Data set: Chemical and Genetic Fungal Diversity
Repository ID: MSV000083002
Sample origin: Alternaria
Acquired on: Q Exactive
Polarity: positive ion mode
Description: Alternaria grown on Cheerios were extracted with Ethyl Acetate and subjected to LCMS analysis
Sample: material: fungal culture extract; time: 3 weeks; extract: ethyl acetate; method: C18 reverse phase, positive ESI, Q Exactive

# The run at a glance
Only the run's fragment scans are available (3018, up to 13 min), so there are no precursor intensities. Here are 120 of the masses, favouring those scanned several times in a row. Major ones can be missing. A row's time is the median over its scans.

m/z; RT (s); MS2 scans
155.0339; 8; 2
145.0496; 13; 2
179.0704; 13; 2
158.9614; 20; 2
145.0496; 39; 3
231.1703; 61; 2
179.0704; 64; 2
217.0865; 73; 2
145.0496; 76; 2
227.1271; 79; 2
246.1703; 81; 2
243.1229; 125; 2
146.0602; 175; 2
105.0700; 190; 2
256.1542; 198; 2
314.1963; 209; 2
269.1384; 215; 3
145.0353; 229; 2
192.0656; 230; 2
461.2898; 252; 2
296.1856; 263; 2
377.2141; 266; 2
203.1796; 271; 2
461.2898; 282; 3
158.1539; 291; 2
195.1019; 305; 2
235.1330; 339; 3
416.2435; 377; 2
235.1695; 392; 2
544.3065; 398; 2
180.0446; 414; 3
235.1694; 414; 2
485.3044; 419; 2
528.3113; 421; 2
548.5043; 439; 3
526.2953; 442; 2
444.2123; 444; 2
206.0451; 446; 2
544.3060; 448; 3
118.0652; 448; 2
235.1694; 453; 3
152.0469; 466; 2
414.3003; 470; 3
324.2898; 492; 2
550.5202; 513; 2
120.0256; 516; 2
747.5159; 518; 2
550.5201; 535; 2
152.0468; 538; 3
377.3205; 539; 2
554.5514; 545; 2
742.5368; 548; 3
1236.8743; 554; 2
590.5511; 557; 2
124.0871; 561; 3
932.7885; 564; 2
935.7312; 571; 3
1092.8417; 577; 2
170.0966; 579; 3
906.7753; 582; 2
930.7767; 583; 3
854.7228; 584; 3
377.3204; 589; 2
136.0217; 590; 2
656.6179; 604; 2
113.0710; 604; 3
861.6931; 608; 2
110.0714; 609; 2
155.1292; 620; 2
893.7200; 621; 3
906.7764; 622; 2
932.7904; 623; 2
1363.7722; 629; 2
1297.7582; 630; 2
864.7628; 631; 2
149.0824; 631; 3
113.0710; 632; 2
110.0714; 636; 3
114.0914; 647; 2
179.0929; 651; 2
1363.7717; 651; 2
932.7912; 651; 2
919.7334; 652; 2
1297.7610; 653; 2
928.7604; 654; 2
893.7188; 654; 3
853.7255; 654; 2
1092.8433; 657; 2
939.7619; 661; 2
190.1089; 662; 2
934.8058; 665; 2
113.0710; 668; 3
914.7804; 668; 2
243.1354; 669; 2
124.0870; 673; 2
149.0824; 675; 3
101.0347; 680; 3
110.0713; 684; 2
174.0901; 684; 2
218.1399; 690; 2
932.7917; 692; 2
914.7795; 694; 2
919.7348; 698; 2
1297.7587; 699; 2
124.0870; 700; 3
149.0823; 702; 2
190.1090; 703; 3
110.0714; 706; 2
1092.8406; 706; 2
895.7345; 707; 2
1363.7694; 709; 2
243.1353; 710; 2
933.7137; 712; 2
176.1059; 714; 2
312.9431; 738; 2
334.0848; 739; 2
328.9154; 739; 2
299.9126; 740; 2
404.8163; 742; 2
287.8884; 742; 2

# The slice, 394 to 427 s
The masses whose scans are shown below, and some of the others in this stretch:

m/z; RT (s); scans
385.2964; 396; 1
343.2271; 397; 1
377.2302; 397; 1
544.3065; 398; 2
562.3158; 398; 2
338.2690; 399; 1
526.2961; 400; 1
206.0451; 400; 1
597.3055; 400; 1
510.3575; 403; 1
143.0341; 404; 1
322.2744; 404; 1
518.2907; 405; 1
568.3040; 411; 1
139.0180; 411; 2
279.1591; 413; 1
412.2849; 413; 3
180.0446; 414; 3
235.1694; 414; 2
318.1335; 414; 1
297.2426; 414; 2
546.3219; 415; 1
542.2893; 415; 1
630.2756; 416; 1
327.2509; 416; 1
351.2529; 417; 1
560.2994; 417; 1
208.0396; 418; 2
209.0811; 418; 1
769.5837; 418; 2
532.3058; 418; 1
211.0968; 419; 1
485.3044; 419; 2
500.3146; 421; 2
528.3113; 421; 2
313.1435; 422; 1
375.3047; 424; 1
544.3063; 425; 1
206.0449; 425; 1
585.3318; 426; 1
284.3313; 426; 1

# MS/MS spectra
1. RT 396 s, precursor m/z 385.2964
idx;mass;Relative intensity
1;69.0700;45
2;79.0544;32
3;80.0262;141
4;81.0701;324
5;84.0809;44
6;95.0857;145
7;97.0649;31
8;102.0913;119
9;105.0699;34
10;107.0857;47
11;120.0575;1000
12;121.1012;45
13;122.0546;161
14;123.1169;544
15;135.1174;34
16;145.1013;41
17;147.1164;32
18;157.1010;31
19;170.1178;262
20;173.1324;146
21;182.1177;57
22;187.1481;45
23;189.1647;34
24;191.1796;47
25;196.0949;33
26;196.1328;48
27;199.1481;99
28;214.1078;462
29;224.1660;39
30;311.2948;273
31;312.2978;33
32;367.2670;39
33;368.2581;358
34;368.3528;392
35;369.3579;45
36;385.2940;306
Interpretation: Low-mass fragments fit 173.1324 C13H17+, 170.1178 C9H16NO2+, 123.1169 C9H15+, 102.0913 C5H12NO+, 95.0857 C7H11+, 81.0701 C6H9+. No confident formula. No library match.

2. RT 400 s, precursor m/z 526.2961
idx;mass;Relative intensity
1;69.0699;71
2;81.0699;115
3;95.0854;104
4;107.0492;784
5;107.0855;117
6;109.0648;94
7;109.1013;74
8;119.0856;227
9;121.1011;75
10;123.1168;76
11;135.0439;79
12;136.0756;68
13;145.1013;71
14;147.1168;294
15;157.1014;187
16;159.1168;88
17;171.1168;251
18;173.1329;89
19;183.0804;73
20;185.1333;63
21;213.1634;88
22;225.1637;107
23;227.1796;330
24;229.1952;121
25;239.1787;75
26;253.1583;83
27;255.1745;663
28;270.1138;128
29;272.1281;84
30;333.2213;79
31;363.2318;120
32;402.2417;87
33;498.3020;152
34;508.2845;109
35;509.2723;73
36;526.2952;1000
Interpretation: Ion formula C34H40NO4+; adduct and structure open. Estimated probability 0.93.
Peaks:
  m/z 69.0699 C5H9+
  m/z 81.0699 C6H9+
  m/z 95.0854 C7H11+
  m/z 107.0492 C7H7O+
  m/z 107.0855 C8H11+
  m/z 109.0648 C7H9O+
  m/z 109.1013 C8H13+
  m/z 119.0856 C9H11+
  m/z 121.1011 C9H13+
  m/z 123.1168 C9H15+
  m/z 135.0439 C8H7O2+
  m/z 136.0756 C8H10NO+
  m/z 145.1013 C11H13+
  m/z 147.1168 C11H15+
  m/z 157.1014 C12H13+
  m/z 159.1168 C12H15+
  m/z 171.1168 C13H15+
  m/z 173.1329 C13H17+
  m/z 183.0804 C13H11O+
  m/z 185.1333 C14H17+
  m/z 213.1634 C16H21+
  m/z 225.1637 C17H21+
  m/z 227.1796 C17H23+
  m/z 229.1952 C17H25+
  m/z 239.1787 C18H23+
  m/z 253.1583 C18H21O+
  m/z 255.1745 C18H23O+
  m/z 272.1281 C16H18NO3+
  m/z 333.2213 C24H29O+
  m/z 363.2318 C25H31O2+
  m/z 402.2417 C27H32NO2+
  m/z 498.3020 C33H40NO3+ loss of CO
  m/z 508.2845 C34H38NO3+ loss of H2O
  m/z 526.2952 C34H40NO4+ precursor

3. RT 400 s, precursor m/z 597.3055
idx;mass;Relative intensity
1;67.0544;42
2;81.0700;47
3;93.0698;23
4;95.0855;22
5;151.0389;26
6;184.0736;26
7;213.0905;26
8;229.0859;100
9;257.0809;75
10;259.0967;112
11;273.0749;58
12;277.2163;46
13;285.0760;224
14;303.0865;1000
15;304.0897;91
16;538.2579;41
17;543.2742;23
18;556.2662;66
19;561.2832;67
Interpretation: Ion formula C34H45O9+; adduct and structure open. Estimated probability 0.95.
Peaks:
  m/z 67.0544 C5H7+
  m/z 81.0700 C6H9+
  m/z 229.0859 C14H13O3+
  m/z 257.0809 C15H13O4+
  m/z 259.0967 C15H15O4+
  m/z 273.0749 C15H13O5+
  m/z 277.2163 C18H29O2+
  m/z 285.0760 C16H13O5+
  m/z 303.0865 C16H15O6+
  m/z 561.2832 C34H41O7+ loss of 2 H2O

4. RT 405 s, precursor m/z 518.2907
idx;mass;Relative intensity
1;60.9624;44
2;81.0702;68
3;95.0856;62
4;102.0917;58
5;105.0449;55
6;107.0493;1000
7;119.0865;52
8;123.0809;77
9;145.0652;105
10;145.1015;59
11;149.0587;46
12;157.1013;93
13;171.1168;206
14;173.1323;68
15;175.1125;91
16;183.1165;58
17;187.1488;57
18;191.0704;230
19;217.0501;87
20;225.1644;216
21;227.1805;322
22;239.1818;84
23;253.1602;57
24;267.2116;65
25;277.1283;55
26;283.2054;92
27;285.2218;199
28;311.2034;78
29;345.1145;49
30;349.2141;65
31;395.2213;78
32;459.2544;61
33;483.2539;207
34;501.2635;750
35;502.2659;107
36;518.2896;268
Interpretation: Ion formula C32H40NO5+; adduct and structure open. Estimated probability 0.98.
Peaks:
  m/z 81.0702 C6H9+
  m/z 95.0856 C7H11+
  m/z 102.0917 C5H12NO+
  m/z 107.0493 C7H7O+
  m/z 119.0865 C9H11+
  m/z 123.0809 C8H11O+
  m/z 145.0652 C10H9O+
  m/z 145.1015 C11H13+
  m/z 157.1013 C12H13+
  m/z 171.1168 C13H15+
  m/z 173.1323 C13H17+
  m/z 175.1125 C12H15O+
  m/z 183.1165 C14H15+
  m/z 187.1488 C14H19+
  m/z 191.0704 C11H11O3+
  m/z 217.0501 C12H9O4+
  m/z 225.1644 C17H21+
  m/z 227.1805 C17H23+
  m/z 267.2116 C20H27+
  m/z 283.2054 C20H27O+
  m/z 285.2218 C20H29O+
  m/z 395.2213 C25H31O4+
  m/z 459.2544 C30H35O4+ loss of C2H5NO
  m/z 483.2539 C32H35O4+ loss of H2O + NH3
  m/z 501.2635 C32H37O5+ loss of NH3
  m/z 518.2896 C32H40NO5+ precursor

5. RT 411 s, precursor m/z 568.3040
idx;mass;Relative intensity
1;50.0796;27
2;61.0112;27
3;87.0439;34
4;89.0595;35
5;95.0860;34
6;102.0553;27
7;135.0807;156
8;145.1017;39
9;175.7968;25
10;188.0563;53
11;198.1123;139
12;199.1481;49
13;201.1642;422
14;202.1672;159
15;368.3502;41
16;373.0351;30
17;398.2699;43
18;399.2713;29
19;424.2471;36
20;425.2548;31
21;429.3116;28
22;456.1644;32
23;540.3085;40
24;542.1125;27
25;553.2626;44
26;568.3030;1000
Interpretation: Ion C34H43NNaO5+, likely [M+Na]+ of C34H43NO5; structure open. This ion alone may not settle the call. Estimated probability 0.84.
Peaks:
  m/z 87.0439 C4H7O2+
  m/z 95.0860 C7H11+
  m/z 102.0553 C4H8NO2+
  m/z 135.0807 C9H11O+
  m/z 145.1017 C11H13+
  m/z 188.0563 C7H10NO5+
  m/z 198.1123 C10H16NO3+
  m/z 199.1481 C15H19+
  m/z 201.1642 C15H21+
  m/z 398.2699 C25H36NO3+
  m/z 540.3085 C33H43NNaO4+ loss of CO
  m/z 568.3030 C34H43NNaO5+ precursor

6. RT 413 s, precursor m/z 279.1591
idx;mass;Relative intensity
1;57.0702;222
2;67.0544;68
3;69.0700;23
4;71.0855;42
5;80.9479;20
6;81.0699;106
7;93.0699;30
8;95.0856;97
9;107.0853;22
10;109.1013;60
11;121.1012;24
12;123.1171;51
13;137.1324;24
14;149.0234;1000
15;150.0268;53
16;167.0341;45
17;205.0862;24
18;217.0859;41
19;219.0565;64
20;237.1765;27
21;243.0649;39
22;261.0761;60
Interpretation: Tentative: Dibutyl phthalate (C16H22O4, [M+H]+), CCCCOC(=O)c1ccccc1C(=O)OCCCC, or a close isomer.
Peaks:
  m/z 67.0544 C5H7+
  m/z 69.0700 C5H9+
  m/z 81.0699 C6H9+
  m/z 93.0699 C7H9+
  m/z 95.0856 C7H11+
  m/z 109.1013 C8H13+
  m/z 121.1012 C9H13+
  m/z 123.1171 C9H15+
  m/z 137.1324 C10H17+
  m/z 149.0234 C8H5O3+
  m/z 167.0341 C8H7O4+

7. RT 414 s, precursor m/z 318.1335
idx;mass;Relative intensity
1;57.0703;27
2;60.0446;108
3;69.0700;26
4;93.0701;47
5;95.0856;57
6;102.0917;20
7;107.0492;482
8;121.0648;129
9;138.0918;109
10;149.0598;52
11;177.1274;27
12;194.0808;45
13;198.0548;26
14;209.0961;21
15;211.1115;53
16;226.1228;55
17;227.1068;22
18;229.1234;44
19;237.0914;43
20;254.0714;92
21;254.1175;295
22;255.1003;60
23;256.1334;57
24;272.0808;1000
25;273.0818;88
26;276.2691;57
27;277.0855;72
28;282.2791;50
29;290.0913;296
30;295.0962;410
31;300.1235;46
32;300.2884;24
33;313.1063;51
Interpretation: Best ion formula, uncertain: C17H20NO5+. Much of the strong signal is not assigned to this ion.

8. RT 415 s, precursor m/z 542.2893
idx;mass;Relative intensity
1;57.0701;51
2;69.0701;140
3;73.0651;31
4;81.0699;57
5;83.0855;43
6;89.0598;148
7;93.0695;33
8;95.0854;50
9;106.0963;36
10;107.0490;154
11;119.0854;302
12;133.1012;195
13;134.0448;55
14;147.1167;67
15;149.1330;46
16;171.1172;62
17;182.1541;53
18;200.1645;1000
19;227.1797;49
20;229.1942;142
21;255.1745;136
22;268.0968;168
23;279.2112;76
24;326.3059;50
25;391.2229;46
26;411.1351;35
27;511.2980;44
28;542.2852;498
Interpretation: Low-mass fragments fit 171.1172 C13H15+, 147.1167 C11H15+, 133.1012 C10H13+, 119.0854 C9H11+, 107.0490 C7H7O+, 95.0854 C7H11+, 89.0598 C4H9O2+, 81.0699 C6H9+, 69.0701 C5H9+, 57.0701 C4H9+. Ranked ion formulas (unconfirmed): C26H44N3O7S+, score 0.47; C34H40NO5+, score 0.20. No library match.

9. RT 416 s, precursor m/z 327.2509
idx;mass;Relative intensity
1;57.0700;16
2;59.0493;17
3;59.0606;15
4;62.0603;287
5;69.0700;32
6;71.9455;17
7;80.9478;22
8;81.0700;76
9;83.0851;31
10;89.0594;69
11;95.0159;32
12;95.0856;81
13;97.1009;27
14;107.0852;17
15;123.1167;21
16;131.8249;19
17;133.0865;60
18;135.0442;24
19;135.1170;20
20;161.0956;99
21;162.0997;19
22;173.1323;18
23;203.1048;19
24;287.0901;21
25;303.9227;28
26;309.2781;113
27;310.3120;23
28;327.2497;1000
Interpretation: Low-mass fragments fit 133.0865 C6H13O3+, 123.1167 C9H15+, 107.0852 C8H11+, 97.1009 C7H13+, 95.0856 C7H11+, 89.0594 C4H9O2+, 83.0851 C6H11+, 81.0700 C6H9+, 69.0700 C5H9+, 62.0603 C2H8NO+, 59.0606 C2H7N2+, 59.0493 C3H7O+, 57.0700 C4H9+. No confident formula. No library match.

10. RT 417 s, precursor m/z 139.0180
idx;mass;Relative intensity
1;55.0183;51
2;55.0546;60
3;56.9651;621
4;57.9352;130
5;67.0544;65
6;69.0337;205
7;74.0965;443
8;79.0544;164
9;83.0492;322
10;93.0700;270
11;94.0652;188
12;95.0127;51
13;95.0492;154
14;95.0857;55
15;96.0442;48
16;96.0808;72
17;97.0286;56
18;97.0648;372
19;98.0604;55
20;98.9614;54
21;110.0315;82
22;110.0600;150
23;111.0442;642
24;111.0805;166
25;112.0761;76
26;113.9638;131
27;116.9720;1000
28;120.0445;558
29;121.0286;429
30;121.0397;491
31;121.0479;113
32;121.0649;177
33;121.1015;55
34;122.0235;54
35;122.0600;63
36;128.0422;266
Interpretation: Likely calcium adduct ion: CaC4H7N2O+. A better scan would help confirm this. Estimated probability 0.77.

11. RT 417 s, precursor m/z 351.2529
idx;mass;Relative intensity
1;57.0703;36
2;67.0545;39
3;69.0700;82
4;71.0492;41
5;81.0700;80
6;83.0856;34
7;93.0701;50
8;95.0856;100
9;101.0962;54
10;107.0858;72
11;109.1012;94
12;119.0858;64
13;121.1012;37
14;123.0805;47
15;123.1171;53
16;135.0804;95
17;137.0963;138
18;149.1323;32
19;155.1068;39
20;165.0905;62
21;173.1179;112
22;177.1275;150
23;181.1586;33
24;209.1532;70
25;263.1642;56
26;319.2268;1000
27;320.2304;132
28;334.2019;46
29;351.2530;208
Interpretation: Ion C21H35O4+, likely [M+H]+ of C21H34O4; structure open. Estimated probability 0.80.
Peaks:
  m/z 69.0700 C5H9+
  m/z 71.0492 C4H7O+
  m/z 81.0700 C6H9+
  m/z 93.0701 C7H9+
  m/z 95.0856 C7H11+
  m/z 101.0962 C6H13O+
  m/z 107.0858 C8H11+
  m/z 109.1012 C8H13+
  m/z 119.0858 C9H11+
  m/z 123.0805 C8H11O+
  m/z 123.1171 C9H15+
  m/z 135.0804 C9H11O+
  m/z 137.0963 C9H13O+
  m/z 165.0905 C10H13O2+
  m/z 173.1179 C9H17O3+
  m/z 177.1275 C12H17O+
  m/z 209.1532 C13H21O2+
  m/z 263.1642 C16H23O3+ loss of C5H12O
  m/z 319.2268 C20H31O3+ loss of CH4O
  m/z 351.2530 C21H35O4+ precursor

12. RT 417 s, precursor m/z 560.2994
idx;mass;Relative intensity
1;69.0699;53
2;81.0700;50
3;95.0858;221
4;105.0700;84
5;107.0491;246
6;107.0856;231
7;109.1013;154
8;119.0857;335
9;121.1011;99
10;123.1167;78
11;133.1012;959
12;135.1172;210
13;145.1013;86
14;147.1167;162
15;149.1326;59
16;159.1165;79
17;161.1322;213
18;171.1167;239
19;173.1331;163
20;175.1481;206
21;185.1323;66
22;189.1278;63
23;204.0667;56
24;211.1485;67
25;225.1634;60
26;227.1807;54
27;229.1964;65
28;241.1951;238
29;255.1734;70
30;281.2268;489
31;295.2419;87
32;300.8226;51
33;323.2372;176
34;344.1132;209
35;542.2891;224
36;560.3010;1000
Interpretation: Best ion formula, uncertain: C34H42NO6+. Estimated probability 0.51.
Peaks:
  m/z 69.0699 C5H9+
  m/z 81.0700 C6H9+
  m/z 95.0858 C7H11+
  m/z 105.0700 C8H9+
  m/z 107.0491 C7H7O+
  m/z 107.0856 C8H11+
  m/z 109.1013 C8H13+
  m/z 119.0857 C9H11+
  m/z 121.1011 C9H13+
  m/z 123.1167 C9H15+
  m/z 133.1012 C10H13+
  m/z 135.1172 C10H15+
  m/z 145.1013 C11H13+
  m/z 147.1167 C11H15+
  m/z 149.1326 C11H17+
  m/z 159.1165 C12H15+
  m/z 161.1322 C12H17+
  m/z 171.1167 C13H15+
  m/z 173.1331 C13H17+
  m/z 175.1481 C13H19+
  m/z 185.1323 C14H17+
  m/z 189.1278 C13H17O+
  m/z 211.1485 C16H19+
  m/z 225.1634 C17H21+
  m/z 241.1951 C18H25+
  m/z 281.2268 C21H29+
  m/z 295.2419 C22H31+
  m/z 323.2372 C23H31O+
  m/z 344.1132 C18H18NO6+
  m/z 542.2891 C34H40NO5+ loss of H2O
  m/z 560.3010 C34H42NO6+ precursor

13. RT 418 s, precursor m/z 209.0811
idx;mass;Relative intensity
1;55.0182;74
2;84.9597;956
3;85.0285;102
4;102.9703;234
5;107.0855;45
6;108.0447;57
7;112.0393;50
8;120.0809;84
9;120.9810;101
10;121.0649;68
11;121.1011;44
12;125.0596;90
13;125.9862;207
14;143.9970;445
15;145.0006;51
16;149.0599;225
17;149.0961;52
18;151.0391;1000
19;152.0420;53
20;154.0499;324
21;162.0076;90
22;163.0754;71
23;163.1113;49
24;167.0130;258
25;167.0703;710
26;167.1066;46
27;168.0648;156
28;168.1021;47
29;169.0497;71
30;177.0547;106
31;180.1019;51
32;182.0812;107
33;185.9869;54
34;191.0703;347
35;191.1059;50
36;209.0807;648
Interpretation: Ion C11H13O4+, likely [M+H]+ of C11H12O4; structure open.

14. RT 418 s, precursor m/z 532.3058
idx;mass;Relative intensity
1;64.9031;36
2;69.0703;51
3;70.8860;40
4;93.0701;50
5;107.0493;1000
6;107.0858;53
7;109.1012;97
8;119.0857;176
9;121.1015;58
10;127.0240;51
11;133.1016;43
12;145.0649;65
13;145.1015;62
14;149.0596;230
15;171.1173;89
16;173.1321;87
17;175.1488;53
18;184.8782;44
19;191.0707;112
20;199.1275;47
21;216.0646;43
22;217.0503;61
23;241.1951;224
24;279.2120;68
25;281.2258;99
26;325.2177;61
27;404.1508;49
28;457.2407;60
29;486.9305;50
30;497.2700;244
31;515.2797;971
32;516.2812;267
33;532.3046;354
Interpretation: Ion formula C33H42NO5+; adduct and structure open. Estimated probability 0.98.
Peaks:
  m/z 69.0703 C5H9+
  m/z 93.0701 C7H9+
  m/z 107.0493 C7H7O+
  m/z 107.0858 C8H11+
  m/z 109.1012 C8H13+
  m/z 119.0857 C9H11+
  m/z 121.1015 C9H13+
  m/z 133.1016 C10H13+
  m/z 145.0649 C10H9O+
  m/z 145.1015 C11H13+
  m/z 149.0596 C9H9O2+
  m/z 171.1173 C13H15+
  m/z 173.1321 C13H17+
  m/z 175.1488 C13H19+
  m/z 191.0707 C11H11O3+
  m/z 216.0646 C12H10NO3+
  m/z 217.0503 C12H9O4+
  m/z 241.1951 C18H25+
  m/z 281.2258 C21H29+
  m/z 404.1508 C24H22NO5+
  m/z 497.2700 C33H37O4+ loss of H2O + NH3
  m/z 515.2797 C33H39O5+ loss of NH3
  m/z 532.3046 C33H42NO5+ precursor

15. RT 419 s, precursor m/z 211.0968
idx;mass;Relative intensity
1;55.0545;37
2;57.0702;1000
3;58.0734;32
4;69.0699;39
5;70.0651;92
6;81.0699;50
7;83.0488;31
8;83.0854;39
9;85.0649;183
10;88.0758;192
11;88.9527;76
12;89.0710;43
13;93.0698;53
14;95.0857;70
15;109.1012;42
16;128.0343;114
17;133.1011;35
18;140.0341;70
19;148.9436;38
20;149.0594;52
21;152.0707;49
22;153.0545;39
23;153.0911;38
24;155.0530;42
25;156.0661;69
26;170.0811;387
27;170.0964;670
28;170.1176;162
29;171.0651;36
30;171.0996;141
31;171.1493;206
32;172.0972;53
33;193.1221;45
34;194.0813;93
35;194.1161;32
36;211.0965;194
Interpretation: Best ion formula, uncertain: C11H15O4+. Much of the strong signal is not assigned to this ion.

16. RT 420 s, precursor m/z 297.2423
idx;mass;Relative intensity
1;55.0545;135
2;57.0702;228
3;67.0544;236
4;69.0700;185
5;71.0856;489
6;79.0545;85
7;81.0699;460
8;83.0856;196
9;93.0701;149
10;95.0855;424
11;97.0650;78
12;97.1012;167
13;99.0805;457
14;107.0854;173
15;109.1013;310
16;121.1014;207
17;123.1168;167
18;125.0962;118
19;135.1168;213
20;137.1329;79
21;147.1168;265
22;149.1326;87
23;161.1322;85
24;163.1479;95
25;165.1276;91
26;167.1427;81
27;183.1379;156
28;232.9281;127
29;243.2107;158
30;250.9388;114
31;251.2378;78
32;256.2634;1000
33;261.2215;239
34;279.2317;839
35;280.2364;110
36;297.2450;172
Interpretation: Ion formula C18H33O3+; adduct and structure open. Estimated probability 1.00.
Peaks:
  m/z 55.0545 C4H7+
  m/z 57.0702 C4H9+
  m/z 67.0544 C5H7+
  m/z 69.0700 C5H9+
  m/z 71.0856 C5H11+
  m/z 79.0545 C6H7+
  m/z 81.0699 C6H9+
  m/z 83.0856 C6H11+
  m/z 93.0701 C7H9+
  m/z 95.0855 C7H11+
  m/z 97.0650 C6H9O+
  m/z 97.1012 C7H13+
  m/z 99.0805 C6H11O+
  m/z 107.0854 C8H11+
  m/z 109.1013 C8H13+
  m/z 121.1014 C9H13+
  m/z 123.1168 C9H15+
  m/z 125.0962 C8H13O+
  m/z 135.1168 C10H15+
  m/z 137.1329 C10H17+
  m/z 147.1168 C11H15+
  m/z 149.1326 C11H17+
  m/z 161.1322 C12H17+
  m/z 163.1479 C12H19+
  m/z 165.1276 C11H17O+
  m/z 167.1427 C11H19O+
  m/z 183.1379 C11H19O2+
  m/z 243.2107 C18H27+ loss of 3 H2O
  m/z 251.2378 C17H31O+ loss of CH2O2
  m/z 261.2215 C18H29O+ loss of 2 H2O
  m/z 279.2317 C18H31O2+ loss of H2O
  m/z 297.2450 C18H33O3+ precursor

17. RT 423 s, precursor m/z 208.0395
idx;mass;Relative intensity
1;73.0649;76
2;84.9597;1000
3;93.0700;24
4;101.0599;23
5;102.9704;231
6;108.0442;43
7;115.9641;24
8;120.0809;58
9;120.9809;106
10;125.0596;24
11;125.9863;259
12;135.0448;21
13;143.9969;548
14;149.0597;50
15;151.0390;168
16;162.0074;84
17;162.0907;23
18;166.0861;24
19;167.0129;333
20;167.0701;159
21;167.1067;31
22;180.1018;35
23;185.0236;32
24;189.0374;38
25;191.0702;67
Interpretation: Likely calcium adduct ion: CaC7H10N3O2+. A better scan would help confirm this. Estimated probability 0.79.

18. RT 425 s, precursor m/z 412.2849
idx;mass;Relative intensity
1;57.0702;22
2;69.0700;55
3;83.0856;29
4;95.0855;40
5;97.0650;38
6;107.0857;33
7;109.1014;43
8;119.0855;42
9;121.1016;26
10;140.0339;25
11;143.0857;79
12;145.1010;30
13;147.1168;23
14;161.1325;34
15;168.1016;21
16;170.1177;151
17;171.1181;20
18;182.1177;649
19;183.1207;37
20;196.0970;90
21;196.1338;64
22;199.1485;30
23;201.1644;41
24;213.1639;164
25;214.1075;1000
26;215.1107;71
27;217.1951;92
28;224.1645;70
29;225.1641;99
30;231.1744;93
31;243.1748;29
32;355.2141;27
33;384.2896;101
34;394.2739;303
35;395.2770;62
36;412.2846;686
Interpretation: Ion formula C26H38NO3+; adduct and structure open. Estimated probability 0.99.
Peaks:
  m/z 69.0700 C5H9+
  m/z 95.0855 C7H11+
  m/z 109.1014 C8H13+
  m/z 119.0855 C9H11+
  m/z 143.0857 C11H11+
  m/z 170.1177 C9H16NO2+
  m/z 182.1177 C10H16NO2+
  m/z 196.0970 C10H14NO3+
  m/z 196.1338 C11H18NO2+
  m/z 201.1644 C15H21+
  m/z 213.1639 C16H21+
  m/z 217.1951 C16H25+
  m/z 224.1645 C13H22NO2+
  m/z 225.1641 C17H21+
  m/z 231.1744 C16H23O+
  m/z 384.2896 C25H38NO2+ loss of CO
  m/z 394.2739 C26H36NO2+ loss of H2O
  m/z 412.2846 C26H38NO3+ precursor

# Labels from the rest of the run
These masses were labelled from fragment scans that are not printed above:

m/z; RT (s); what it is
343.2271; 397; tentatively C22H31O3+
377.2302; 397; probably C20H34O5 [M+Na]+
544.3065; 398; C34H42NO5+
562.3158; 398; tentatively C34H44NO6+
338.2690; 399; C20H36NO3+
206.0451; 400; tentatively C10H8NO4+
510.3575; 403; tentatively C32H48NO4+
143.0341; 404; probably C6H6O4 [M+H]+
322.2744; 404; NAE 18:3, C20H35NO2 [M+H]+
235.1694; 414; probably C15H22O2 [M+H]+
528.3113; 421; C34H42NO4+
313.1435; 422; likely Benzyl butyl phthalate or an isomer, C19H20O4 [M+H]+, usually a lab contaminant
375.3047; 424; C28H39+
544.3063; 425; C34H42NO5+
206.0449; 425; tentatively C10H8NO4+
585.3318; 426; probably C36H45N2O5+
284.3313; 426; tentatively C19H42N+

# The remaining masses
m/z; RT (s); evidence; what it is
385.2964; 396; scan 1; unknown
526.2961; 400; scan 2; C34H40NO4+
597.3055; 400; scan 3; C34H45O9+
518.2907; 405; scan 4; C32H40NO5+
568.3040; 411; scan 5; probably C34H43NO5 [M+Na]+
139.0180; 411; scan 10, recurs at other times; probably a calcium adduct ion (perhaps background, or a peak's tail)
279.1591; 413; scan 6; tentatively Dibutyl phthalate or an isomer, C16H22O4 [M+H]+, usually a lab contaminant
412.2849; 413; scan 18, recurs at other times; C26H38NO3+ (perhaps background, or a peak's tail)
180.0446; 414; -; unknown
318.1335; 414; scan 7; tentatively C17H20NO5+ (the spectrum may be mixed)
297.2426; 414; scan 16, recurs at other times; C18H33O3+ (perhaps background, or a peak's tail)
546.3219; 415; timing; probably [M+H]+ of the molecule that gives 568.3040 (C34H43NO5)
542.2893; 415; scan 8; unknown
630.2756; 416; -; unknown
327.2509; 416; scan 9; unknown
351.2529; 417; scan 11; probably C21H34O4 [M+H]+
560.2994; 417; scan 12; tentatively C34H42NO6+
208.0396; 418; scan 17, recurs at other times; probably a calcium adduct ion (perhaps background, or a peak's tail)
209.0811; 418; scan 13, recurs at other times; probably C11H12O4 [M+H]+ (perhaps background, or a peak's tail)
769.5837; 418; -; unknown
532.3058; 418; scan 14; C33H42NO5+
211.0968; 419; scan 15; tentatively C11H15O4+ (the spectrum may be mixed)
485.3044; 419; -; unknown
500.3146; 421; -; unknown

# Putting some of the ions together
- At 411 s, 2 masses probably come from one molecule, C34H43NO5: 568.3040 [M+Na]+ and 546.3219 [M+H]+.